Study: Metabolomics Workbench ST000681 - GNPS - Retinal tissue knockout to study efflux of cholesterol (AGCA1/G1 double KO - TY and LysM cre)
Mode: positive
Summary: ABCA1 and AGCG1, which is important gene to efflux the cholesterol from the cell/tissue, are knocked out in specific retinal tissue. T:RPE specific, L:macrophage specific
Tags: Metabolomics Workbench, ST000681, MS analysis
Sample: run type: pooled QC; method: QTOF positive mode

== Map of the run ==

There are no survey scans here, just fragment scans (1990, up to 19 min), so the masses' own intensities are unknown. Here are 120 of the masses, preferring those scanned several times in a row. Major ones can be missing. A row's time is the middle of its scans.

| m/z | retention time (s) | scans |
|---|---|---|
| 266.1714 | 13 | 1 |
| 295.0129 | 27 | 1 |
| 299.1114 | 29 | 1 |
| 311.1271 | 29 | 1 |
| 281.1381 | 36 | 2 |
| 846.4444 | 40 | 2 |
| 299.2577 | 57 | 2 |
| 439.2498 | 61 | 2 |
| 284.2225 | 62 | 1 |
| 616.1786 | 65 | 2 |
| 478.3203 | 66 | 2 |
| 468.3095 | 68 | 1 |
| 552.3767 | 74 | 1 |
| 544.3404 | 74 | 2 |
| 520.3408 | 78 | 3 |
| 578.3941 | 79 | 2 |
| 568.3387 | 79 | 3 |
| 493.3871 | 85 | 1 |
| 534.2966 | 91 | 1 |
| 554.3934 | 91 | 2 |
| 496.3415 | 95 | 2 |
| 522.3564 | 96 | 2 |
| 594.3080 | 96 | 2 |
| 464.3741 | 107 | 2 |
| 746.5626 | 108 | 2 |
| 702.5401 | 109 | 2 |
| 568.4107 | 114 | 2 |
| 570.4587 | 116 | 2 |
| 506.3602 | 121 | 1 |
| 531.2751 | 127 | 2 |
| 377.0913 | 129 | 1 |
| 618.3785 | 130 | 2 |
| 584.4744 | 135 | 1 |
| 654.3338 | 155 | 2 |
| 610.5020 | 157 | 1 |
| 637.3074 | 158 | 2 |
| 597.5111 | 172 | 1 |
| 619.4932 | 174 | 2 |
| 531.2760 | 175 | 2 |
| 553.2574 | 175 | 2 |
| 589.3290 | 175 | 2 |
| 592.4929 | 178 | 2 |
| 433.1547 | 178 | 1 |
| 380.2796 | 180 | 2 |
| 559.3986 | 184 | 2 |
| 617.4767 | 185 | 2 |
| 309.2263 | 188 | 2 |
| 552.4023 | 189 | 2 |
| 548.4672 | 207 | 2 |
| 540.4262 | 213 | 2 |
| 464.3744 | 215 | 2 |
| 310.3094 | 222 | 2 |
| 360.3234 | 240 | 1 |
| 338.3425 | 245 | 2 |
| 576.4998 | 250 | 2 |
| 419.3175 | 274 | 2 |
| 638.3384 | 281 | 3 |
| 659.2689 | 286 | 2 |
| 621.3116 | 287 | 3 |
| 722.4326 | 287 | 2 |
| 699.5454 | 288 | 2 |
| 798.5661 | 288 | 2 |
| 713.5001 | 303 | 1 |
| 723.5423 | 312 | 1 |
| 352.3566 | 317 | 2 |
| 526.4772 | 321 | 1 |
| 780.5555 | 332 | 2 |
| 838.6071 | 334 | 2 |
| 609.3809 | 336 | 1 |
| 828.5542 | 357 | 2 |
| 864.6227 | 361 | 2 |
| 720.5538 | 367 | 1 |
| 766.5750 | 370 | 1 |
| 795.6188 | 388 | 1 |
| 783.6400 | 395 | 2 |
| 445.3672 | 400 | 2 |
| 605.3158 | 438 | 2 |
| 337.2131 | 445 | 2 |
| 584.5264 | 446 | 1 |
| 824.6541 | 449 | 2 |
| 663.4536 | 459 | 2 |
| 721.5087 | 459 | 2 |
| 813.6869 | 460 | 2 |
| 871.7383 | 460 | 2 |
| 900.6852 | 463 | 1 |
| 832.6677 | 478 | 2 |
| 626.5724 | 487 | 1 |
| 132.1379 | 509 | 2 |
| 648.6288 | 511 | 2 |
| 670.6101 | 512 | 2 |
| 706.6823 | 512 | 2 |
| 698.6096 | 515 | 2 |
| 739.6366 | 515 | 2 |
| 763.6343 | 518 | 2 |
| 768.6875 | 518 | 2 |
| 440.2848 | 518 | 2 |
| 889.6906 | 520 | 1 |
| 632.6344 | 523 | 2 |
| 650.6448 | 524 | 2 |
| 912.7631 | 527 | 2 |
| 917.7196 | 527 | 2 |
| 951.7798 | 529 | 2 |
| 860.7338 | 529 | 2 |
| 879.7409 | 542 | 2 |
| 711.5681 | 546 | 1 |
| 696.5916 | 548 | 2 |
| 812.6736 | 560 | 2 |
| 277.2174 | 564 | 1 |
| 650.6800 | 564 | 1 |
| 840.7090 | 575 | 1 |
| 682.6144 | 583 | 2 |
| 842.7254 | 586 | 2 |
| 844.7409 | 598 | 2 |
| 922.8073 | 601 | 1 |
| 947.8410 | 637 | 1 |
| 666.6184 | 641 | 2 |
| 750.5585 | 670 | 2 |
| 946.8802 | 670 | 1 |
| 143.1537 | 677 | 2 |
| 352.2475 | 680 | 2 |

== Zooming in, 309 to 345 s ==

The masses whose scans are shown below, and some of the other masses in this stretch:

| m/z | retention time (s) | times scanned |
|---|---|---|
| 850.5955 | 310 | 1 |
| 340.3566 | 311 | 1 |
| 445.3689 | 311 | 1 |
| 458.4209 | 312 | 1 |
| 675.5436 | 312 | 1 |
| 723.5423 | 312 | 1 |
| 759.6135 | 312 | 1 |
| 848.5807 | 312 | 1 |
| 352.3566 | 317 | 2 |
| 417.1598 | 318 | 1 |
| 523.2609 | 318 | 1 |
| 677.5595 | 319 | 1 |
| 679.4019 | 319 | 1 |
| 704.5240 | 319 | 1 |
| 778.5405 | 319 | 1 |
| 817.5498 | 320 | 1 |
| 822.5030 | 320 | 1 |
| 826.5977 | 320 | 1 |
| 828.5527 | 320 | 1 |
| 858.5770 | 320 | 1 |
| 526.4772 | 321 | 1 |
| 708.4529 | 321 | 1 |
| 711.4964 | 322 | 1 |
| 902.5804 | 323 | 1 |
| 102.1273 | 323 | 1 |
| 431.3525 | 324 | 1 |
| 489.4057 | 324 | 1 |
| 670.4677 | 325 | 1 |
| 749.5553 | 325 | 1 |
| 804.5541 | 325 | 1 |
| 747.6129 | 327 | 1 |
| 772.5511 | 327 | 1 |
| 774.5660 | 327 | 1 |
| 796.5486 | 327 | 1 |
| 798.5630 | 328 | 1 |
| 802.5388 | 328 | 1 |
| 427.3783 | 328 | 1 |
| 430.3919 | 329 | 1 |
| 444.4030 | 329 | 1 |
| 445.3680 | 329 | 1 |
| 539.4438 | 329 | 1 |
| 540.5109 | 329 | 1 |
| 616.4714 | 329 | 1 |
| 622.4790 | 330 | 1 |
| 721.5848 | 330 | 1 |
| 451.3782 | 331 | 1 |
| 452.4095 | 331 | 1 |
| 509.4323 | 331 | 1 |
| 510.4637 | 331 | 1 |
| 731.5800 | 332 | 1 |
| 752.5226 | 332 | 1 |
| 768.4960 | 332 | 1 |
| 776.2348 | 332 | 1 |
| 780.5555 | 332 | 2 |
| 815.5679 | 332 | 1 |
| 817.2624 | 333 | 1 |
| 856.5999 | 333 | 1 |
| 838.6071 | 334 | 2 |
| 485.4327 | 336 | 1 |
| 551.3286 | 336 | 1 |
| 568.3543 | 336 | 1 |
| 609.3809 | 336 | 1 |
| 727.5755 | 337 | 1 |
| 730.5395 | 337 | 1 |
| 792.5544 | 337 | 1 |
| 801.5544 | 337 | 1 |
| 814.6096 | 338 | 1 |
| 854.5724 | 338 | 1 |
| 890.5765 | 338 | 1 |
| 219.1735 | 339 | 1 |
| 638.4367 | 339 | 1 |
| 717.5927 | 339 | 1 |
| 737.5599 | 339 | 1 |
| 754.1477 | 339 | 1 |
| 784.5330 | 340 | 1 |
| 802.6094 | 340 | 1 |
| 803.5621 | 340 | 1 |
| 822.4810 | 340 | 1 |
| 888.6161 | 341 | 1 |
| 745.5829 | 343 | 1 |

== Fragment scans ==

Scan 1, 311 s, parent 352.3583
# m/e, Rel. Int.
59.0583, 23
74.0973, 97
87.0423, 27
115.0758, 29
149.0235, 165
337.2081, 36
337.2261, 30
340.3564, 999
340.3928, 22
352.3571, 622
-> Small ions: 74.0973 C4H12N+. Candidate ion formulas, none certain: C23H46NO+, score 0.65. If right, neutral C23H45NO, [M+H]+. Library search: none.

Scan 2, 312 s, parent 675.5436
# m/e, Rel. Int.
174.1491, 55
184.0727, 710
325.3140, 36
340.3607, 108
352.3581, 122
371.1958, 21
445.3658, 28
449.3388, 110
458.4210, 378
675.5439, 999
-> Lipid: SM 32:1;O2 (C37H75N2O6P, [M+H]+).
Peak assignments: 675.5439 = C37H76N2O6P+ precursor; 449.3388 = C24H50O5P+; 352.3581 = C23H46NO+; 184.0727 = C5H15NO4P+; 174.1491 = C9H20NO2+

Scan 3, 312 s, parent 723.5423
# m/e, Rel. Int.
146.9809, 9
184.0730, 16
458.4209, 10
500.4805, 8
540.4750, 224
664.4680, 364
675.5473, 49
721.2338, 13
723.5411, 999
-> Tentatively the lipid SM 34:2;O2 (C39H77N2O6P, [M+Na]+). (p = 0.55).
Peak assignments: 723.5411 = C39H77N2NaO6P+ precursor; 664.4680 = C36H68NNaO6P+ (C3H9N lost)

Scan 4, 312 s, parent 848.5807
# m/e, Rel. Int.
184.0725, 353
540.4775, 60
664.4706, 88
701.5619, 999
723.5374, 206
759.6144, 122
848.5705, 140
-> Likely formula C48H82NO9P ([M+H]+, ion C48H83NO9P+). (p = 0.72).
Peak assignments: 848.5705 = C48H83NO9P+ precursor; 701.5619 = C44H78O4P+; 664.4706 = C38H67NO6P+; 540.4775 = C36H62NO2+; 184.0725 = C5H15NO4P+

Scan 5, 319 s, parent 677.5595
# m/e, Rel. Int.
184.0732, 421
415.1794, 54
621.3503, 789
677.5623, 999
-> sphingomyelin; SM 32:0;O2; C37H77N2O6P; [M+H]+.
Peak assignments: 677.5623 = C37H78N2O6P+ precursor; 184.0732 = C5H15NO4P+

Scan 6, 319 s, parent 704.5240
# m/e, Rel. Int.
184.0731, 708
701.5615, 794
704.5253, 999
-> Fragments are those of a phosphatidylcholine. Mass fits PC 30:1, C38H74NO8P, as [M+H]+.
Peak assignments: 704.5253 = C38H75NO8P+ precursor; 184.0731 = C5H15NO4P+

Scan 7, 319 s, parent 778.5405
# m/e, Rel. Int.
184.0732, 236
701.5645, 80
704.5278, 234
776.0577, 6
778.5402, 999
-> Likely formula C44H76NO8P ([M+H]+, ion C44H77NO8P+).

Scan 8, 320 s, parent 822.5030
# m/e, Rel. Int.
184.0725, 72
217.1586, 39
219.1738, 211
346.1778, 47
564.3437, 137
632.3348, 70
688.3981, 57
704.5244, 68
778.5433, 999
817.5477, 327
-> Appears at about the same time as scan 7, and the two masses fit one molecule, C44H76NO8P, as [M+H]+ there and [M+2Na-H]+ here. Without that clue: Best ion formula, uncertain: C48H69N3NaO7+. Another ion of the same compound would help confirm this. Some main peaks are unassigned, so the spectrum may be mixed.

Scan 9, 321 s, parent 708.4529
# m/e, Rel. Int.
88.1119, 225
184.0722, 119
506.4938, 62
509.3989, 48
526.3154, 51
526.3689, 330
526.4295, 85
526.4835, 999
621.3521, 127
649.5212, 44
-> Best ion formula, uncertain: C34H63N5NaO9+. (p = 0.66).
Peak assignments: 526.3154 = C31H44NO6+; 88.1119 = C5H14N+

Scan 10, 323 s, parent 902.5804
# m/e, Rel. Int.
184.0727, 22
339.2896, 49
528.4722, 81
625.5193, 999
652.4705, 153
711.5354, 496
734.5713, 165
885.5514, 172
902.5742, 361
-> Precursor ion composition C47H85NO13P+; no structure assigned.
Peak assignments: 902.5742 = C47H85NO13P+ precursor; 885.5514 = C47H82O13P+ (NH3 lost); 734.5713 = C40H81NO8P+; 652.4705 = C37H67NO6P+; 339.2896 = C21H39O3+

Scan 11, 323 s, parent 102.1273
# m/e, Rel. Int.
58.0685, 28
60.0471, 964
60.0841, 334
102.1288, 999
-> Best ion formula, uncertain: C6H16N+.

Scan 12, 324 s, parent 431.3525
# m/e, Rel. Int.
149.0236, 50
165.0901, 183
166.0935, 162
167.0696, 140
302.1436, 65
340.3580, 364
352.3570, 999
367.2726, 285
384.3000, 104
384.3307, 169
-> Best ion formula, uncertain: C28H47O3+. A better scan would help confirm this. Some main peaks are unassigned, so the spectrum may be mixed.

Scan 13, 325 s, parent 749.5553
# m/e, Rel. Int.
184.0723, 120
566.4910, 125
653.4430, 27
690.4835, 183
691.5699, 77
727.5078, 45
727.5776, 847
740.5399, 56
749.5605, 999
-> Best ion formula, uncertain: C41H79N2NaO6P+. A better scan would help confirm this.

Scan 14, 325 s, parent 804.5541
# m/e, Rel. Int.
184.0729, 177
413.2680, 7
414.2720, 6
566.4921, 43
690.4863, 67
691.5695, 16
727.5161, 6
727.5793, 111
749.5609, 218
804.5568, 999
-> [M+H]+ of PC 38:7, C46H78NO8P (rule-based lipid annotation). Only the total of carbons and double bonds is known.
Peak assignments: 804.5568 = C46H79NO8P+ precursor; 690.4863 = C40H69NO6P+; 184.0729 = C5H15NO4P+

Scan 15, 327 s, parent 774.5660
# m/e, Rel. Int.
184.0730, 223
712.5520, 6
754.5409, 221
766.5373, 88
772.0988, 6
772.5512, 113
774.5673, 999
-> Best ion formula, uncertain: C42H81NO9P+.

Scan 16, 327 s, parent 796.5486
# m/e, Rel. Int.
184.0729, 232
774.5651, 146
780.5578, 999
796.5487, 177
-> Best ion formula, uncertain: C44H79NO9P+.

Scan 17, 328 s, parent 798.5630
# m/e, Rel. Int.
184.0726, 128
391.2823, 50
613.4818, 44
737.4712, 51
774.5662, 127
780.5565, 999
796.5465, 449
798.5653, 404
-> Likely the lipid PC 36:4;O (C44H80NO9P, [M+H]+). (p = 0.76).
Peak assignments: 798.5653 = C44H81NO9P+ precursor; 780.5565 = C44H79NO8P+ (H2O lost); 391.2823 = C24H39O4+; 184.0726 = C5H15NO4P+

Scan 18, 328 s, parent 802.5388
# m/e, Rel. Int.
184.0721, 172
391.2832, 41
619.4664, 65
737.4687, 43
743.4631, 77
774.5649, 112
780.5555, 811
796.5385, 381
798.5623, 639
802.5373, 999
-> The ion is C44H78NNaO8P+. Another ion of the same compound would help confirm this. Some main peaks are unassigned, so the spectrum may be mixed.

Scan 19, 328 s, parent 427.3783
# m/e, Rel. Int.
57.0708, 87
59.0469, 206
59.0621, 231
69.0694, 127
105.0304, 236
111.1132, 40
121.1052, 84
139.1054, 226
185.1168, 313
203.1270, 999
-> Likely formula C26H50O4 ([M+H]+, ion C26H51O4+). (p = 0.85). Class: Fatty Acyls.
Structure candidates for C26H50O4 [M+H]+, most likely first: bis (2ethylhexyl) sebacate, CCCCC(CC)COC(=O)CCCCCCCCC(=O)OCC(CC)CCCC 0.17; Dioctyl sebacate, CCCCCCCCOC(=O)CCCCCCCCC(=O)OCCCCCCCC 0.16; none of these 0.67
Peak assignments: 203.1270 = C10H19O4+; 185.1168 = C10H17O3+; 69.0694 = C5H9+

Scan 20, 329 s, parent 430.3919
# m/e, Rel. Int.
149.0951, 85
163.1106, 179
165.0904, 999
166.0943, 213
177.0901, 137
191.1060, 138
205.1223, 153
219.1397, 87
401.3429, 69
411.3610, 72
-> Candidate ion formulas, none certain: C25H52NO4+, score 0.77. Under C25H52NO4+: fragments: 165.0904 C10H13O2+, 163.1106 C11H15O+, 149.0951 C10H13O+. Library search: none.

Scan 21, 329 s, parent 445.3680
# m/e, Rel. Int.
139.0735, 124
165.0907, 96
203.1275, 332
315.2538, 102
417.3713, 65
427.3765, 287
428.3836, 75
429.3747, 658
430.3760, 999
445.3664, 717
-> Best ion formula, uncertain: C29H49O3+. The call may need more than this one scan. Some main peaks are unassigned, so the spectrum may be mixed.

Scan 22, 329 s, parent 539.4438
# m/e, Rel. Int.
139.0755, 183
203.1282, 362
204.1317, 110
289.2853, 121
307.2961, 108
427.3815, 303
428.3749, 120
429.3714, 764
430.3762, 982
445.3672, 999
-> Candidate ion formulas, none certain: C31H59N2O5+, score 0.30. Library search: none.

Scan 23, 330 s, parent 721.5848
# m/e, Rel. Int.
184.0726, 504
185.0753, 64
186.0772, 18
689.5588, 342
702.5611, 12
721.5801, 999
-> Best ion formula, uncertain: C39H82N2O7P+. (p = 0.74).
Peak assignments: 721.5801 = C39H82N2O7P+ precursor; 689.5588 = C38H78N2O6P+ (CH4O lost); 184.0726 = C5H15NO4P+

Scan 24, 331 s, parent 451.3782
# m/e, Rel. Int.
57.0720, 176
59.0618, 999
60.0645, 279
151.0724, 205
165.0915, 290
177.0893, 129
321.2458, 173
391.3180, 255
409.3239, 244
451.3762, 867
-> Small ions: 165.0915 C10H13O2+. Formula: undetermined. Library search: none.

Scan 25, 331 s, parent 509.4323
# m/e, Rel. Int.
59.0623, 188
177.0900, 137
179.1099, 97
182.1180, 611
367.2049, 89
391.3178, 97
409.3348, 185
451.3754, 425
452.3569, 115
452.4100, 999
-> Best ion formula, uncertain: C30H57N2O4+. (p = 0.53).
Peak assignments: 452.4100 = C28H54NO3+ (C2H3NO lost); 451.3754 = C28H51O4+ (C2H6N2 lost); 409.3348 = C28H43NO+•; 391.3178 = C25H43O3+; 182.1180 = C10H16NO2+; 177.0900 = C11H13O2+

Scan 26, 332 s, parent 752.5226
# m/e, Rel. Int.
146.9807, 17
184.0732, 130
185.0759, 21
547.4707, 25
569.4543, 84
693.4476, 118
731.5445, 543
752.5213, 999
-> Best ion formula, uncertain: C40H76NNaO8P+. Another ion of the same compound would help confirm this.

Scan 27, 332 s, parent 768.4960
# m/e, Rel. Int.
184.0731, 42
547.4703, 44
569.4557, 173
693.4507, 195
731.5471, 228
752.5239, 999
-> Best ion formula, uncertain: C40H76KNO8P+. Another ion of the same compound would help confirm this. Some main peaks are unassigned, so the spectrum may be mixed.

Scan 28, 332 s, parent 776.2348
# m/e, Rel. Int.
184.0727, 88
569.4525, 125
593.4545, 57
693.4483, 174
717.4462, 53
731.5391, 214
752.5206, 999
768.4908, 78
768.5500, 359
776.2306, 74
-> Likely siloxane background ion. A better scan would help confirm this. (p = 0.93)

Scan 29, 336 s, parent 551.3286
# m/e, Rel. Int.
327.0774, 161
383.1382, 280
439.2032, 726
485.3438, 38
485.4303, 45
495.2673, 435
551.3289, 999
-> Tentatively bis(2,4-ditert-butylphenyl) phenyl phosphate, CC(C)(C)c1ccc(OP(=O)(Oc2ccccc2)Oc2ccc(C(C)(C)C)cc2C(C)(C)C)c(C(C)(C)C)c1 (C34H47O4P, [M+H]+). (p = 0.55).
Structure candidates for C34H47O4P [M+H]+, most likely first: bis(2,4-ditert-butylphenyl) phenyl phosphate, CC(C)(C)c1ccc(OP(=O)(Oc2ccccc2)Oc2ccc(C(C)(C)C)cc2C(C)(C)C)c(C(C)(C)C)c1 0.55; none of these 0.45
Peak assignments: 551.3289 = C34H48O4P+ precursor; 495.2673 = C30H40O4P+ (C4H8 lost); 439.2032 = C26H32O4P+; 383.1382 = C22H24O4P+; 327.0774 = C18H16O4P+

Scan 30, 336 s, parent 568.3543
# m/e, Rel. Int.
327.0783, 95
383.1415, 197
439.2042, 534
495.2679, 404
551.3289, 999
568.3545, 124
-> Appears at about the same time as scan 29, and together they fit one molecule, C34H47O4P, as [M+H]+ there and [M+NH4]+ here. That would make the ion C34H51NO4P+.
Structure candidates for C34H47O4P [M+NH4]+, most likely first: bis(2,4-ditert-butylphenyl) phenyl phosphate, CC(C)(C)c1ccc(OP(=O)(Oc2ccccc2)Oc2ccc(C(C)(C)C)cc2C(C)(C)C)c(C(C)(C)C)c1 0.22; CC(C)(C)c1ccc(OP(=O)(Oc2ccc(C(C)(C)C)cc2)Oc2ccc(C(C)(C)C)cc2C(C)(C)C)cc1 (in silico) 0.12; none of these 0.66
Peak assignments: 568.3545 = C34H51NO4P+ precursor; 551.3289 = C34H48O4P+ (NH3 lost); 495.2679 = C30H40O4P+ (C4H11N lost); 439.2042 = C26H32O4P+; 383.1415 = C22H24O4P+; 327.0783 = C18H16O4P+

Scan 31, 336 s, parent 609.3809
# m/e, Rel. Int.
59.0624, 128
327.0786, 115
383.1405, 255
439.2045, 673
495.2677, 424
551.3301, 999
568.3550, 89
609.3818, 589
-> Best ion formula, uncertain: C36H54N2O4P+. Another ion of the same compound would help confirm this. (p = 0.81).
Peak assignments: 609.3818 = C36H54N2O4P+ precursor; 568.3550 = C34H51NO4P+ (C2H3N lost); 551.3301 = C34H48O4P+ (C2H6N2 lost); 439.2045 = C26H32O4P+; 383.1405 = C22H24O4P+

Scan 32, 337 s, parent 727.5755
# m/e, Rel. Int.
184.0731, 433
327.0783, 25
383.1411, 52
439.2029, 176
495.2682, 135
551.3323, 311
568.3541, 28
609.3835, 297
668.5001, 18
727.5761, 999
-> Likely formula C41H79N2O6P ([M+H]+, ion C41H80N2O6P+).

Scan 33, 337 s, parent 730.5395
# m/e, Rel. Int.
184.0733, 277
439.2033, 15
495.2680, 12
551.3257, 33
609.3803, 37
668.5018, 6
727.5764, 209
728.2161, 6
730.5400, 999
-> Level 3: PC 32:2 | C40H76NO8P | [M+H]+.
Peak assignments: 730.5400 = C40H77NO8P+ precursor; 184.0733 = C5H15NO4P+

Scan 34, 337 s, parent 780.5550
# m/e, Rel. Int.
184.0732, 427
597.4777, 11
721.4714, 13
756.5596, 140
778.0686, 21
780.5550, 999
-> Comes out with scan 17, and together they fit one molecule, C44H80NO9P, as [M+H]+ there and [M+H-H2O]+ here. Going by this scan only: Lipid: PC 36:5 (C44H78NO8P, [M+H]+).
Peak assignments: 780.5550 = C44H79NO8P+ precursor; 184.0732 = C5H15NO4P+

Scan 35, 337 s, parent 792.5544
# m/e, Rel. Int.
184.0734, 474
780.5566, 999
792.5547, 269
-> Likely formula C45H78NO8P ([M+H]+, ion C45H79NO8P+). (p = 0.81). Class: Glycerophospholipids.
Peak assignments: 792.5547 = C45H79NO8P+ precursor; 184.0734 = C5H15NO4P+

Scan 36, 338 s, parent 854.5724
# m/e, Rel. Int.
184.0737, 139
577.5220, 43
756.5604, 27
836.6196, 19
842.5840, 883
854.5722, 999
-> Best ion formula, uncertain: C50H81NO8P+.

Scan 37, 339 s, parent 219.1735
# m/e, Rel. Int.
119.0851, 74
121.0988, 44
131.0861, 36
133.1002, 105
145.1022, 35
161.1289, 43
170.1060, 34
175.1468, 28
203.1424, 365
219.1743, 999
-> The ion is C15H23O+. (p = 1.00).
Peak assignments: 219.1743 = C15H23O+ precursor; 203.1424 = C14H19O+ (CH4 lost); 175.1468 = C13H19+ (C2H4O lost); 133.1002 = C10H13+ (C5H10O lost); 131.0861 = C10H11+ (C5H12O lost); 119.0851 = C9H11+

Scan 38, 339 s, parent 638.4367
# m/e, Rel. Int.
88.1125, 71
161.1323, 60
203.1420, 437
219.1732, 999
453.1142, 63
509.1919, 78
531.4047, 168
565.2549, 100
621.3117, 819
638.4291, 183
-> Small ions: 161.1323 C12H17+, 88.1125 C5H14N+. Formula: undetermined. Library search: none.

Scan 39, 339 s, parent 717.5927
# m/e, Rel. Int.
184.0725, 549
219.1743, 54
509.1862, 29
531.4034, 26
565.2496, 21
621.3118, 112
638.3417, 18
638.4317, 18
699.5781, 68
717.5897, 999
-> Lipid: SM 35:1;O2 (C40H81N2O6P, [M+H]+).
Peak assignments: 717.5897 = C40H82N2O6P+ precursor; 699.5781 = C40H80N2O5P+ (H2O lost); 219.1743 = C15H23O+; 184.0725 = C5H15NO4P+

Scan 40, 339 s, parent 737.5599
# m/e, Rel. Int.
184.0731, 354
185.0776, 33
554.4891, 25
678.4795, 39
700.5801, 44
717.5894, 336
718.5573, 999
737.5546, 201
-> The ion is C40H79N2NaO6P+. Another ion of the same compound would help confirm this. Some main peaks are unassigned, so the spectrum may be mixed.

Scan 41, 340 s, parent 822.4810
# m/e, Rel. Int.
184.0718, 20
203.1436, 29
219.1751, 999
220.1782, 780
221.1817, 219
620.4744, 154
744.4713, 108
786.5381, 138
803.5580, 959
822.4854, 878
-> Best ion formula, uncertain: C48H69KN3O6+. Another ion of the same compound would help confirm this. (p = 0.62).
Peak assignments: 822.4854 = C48H69KN3O6+ precursor; 219.1751 = C15H23O+

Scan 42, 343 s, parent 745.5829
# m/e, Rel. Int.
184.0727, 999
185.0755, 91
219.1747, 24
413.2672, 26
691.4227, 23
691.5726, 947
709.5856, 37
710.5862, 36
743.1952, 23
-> Candidate ion formulas, none certain: C41H82N2O7P+, score 0.30. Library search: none.

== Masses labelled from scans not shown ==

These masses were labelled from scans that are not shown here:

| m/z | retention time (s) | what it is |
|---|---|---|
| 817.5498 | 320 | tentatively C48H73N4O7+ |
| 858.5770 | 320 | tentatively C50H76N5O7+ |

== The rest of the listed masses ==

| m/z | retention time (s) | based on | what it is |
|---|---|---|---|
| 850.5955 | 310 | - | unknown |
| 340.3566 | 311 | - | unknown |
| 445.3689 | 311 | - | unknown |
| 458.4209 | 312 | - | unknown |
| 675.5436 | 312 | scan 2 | SM 32:1;O2, C37H75N2O6P [M+H]+ |
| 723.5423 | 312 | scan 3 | tentatively SM 34:2;O2, C39H77N2O6P [M+Na]+ |
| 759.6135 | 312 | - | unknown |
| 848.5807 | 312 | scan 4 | probably C48H82NO9P [M+H]+ |
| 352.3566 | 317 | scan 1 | unknown |
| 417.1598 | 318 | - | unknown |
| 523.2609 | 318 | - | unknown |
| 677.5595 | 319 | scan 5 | SM 32:0;O2, C37H77N2O6P [M+H]+ |
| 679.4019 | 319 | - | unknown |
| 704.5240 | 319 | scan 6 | PC 30:1, C38H74NO8P [M+H]+ |
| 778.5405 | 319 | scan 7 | probably C44H76NO8P [M+H]+ |
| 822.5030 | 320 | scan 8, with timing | tentatively C48H69N3NaO7+ (the spectrum may be mixed), though it may just be [M+2Na-H]+ of the molecule that gives 778.5405 (C44H76NO8P) |
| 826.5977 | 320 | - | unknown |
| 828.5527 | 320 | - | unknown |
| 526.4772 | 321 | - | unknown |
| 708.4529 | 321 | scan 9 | tentatively C34H63N5NaO9+ |
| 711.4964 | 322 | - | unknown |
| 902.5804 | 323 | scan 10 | C47H85NO13P+ |
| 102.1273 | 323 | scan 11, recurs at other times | tentatively C6H16N+ (perhaps background, or a peak's tail) |
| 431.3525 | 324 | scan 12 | tentatively C28H47O3+ (the spectrum may be mixed) |
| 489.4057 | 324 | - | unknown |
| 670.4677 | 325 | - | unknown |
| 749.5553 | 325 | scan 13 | tentatively C41H79N2NaO6P+ |
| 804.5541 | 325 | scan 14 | PC 38:7, C46H78NO8P [M+H]+ |
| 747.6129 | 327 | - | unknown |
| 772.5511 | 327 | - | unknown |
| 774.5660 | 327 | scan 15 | tentatively C42H81NO9P+ |
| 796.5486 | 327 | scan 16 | tentatively C44H79NO9P+ |
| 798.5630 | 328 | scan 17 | likely PC 36:4;O, C44H80NO9P [M+H]+ |
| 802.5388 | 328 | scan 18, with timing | probably [M+Na]+ of the molecule that gives 780.5555 (PC 36:5) |
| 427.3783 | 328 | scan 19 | probably C26H50O4 [M+H]+ |
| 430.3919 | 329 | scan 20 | unknown |
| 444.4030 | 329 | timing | probably [M+NH4]+ of the molecule that gives 427.3783 (C26H50O4) |
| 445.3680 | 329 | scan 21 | tentatively C29H49O3+ (the spectrum may be mixed) |
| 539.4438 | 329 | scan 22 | unknown |
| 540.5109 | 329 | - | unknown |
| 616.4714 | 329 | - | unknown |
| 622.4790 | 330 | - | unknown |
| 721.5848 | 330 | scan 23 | tentatively C39H82N2O7P+ |
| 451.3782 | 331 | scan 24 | unknown |
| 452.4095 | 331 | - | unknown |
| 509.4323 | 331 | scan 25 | tentatively C30H57N2O4+ |
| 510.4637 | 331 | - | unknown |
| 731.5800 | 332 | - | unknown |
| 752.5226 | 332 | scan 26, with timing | probably [M+Na]+ of the molecule that gives 730.5395 (PC 32:2) |
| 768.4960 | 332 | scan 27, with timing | probably [M+K]+ of the molecule that gives 730.5395 (PC 32:2) |
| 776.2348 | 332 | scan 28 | probably a siloxane background ion |
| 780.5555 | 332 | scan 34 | PC 36:5, C44H78NO8P [M+H]+ |
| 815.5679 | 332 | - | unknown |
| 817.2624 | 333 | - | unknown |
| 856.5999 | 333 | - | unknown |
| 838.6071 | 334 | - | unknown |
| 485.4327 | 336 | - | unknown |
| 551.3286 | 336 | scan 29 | tentatively bis(2,4-ditert-butylphenyl) phenyl phosphate, C34H47O4P [M+H]+, usually a lab contaminant |
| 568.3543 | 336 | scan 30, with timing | probably [M+NH4]+ of the molecule that gives 551.3286 (tentatively bis(2,4-ditert-butylphenyl) phenyl phosphate), usually a lab contaminant |
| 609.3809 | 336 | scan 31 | tentatively C36H54N2O4P+ |
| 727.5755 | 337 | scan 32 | probably C41H79N2O6P [M+H]+ |
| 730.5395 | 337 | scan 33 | PC 32:2, C40H76NO8P [M+H]+ |
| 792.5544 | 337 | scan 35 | probably C45H78NO8P [M+H]+ |
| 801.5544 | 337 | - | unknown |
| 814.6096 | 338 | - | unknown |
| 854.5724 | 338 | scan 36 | tentatively C50H81NO8P+ |
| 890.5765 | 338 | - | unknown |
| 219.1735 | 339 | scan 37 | C15H23O+ |
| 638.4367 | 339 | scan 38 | unknown |
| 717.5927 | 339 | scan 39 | SM 35:1;O2, C40H81N2O6P [M+H]+ |
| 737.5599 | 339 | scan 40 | probably C40H79N2NaO6P+ (the spectrum may be mixed) |
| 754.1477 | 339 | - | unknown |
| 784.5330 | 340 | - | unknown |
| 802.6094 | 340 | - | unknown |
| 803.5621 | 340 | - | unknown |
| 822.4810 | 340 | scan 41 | tentatively C48H69KN3O6+ |
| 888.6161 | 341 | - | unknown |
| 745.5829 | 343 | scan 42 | unknown |

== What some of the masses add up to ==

- At 328 s, 2 masses probably come from one molecule, C26H50O4: 427.3783 [M+H]+ and 444.4030 [M+NH4]+.
- At 332 s, 2 masses probably come from one molecule, PC 36:5 (C44H78NO8P): 780.5555 [M+H]+ and 802.5388 [M+Na]+.
- At 336 s, 2 masses probably come from one molecule, tentatively bis(2,4-ditert-butylphenyl) phenyl phosphate (C34H47O4P), usually a lab contaminant: 551.3286 [M+H]+ and 568.3543 [M+NH4]+.
- At 337 s, 3 masses probably come from one molecule, PC 32:2 (C40H76NO8P): 730.5395 [M+H]+, 752.5226 [M+Na]+ and 768.4960 [M+K]+.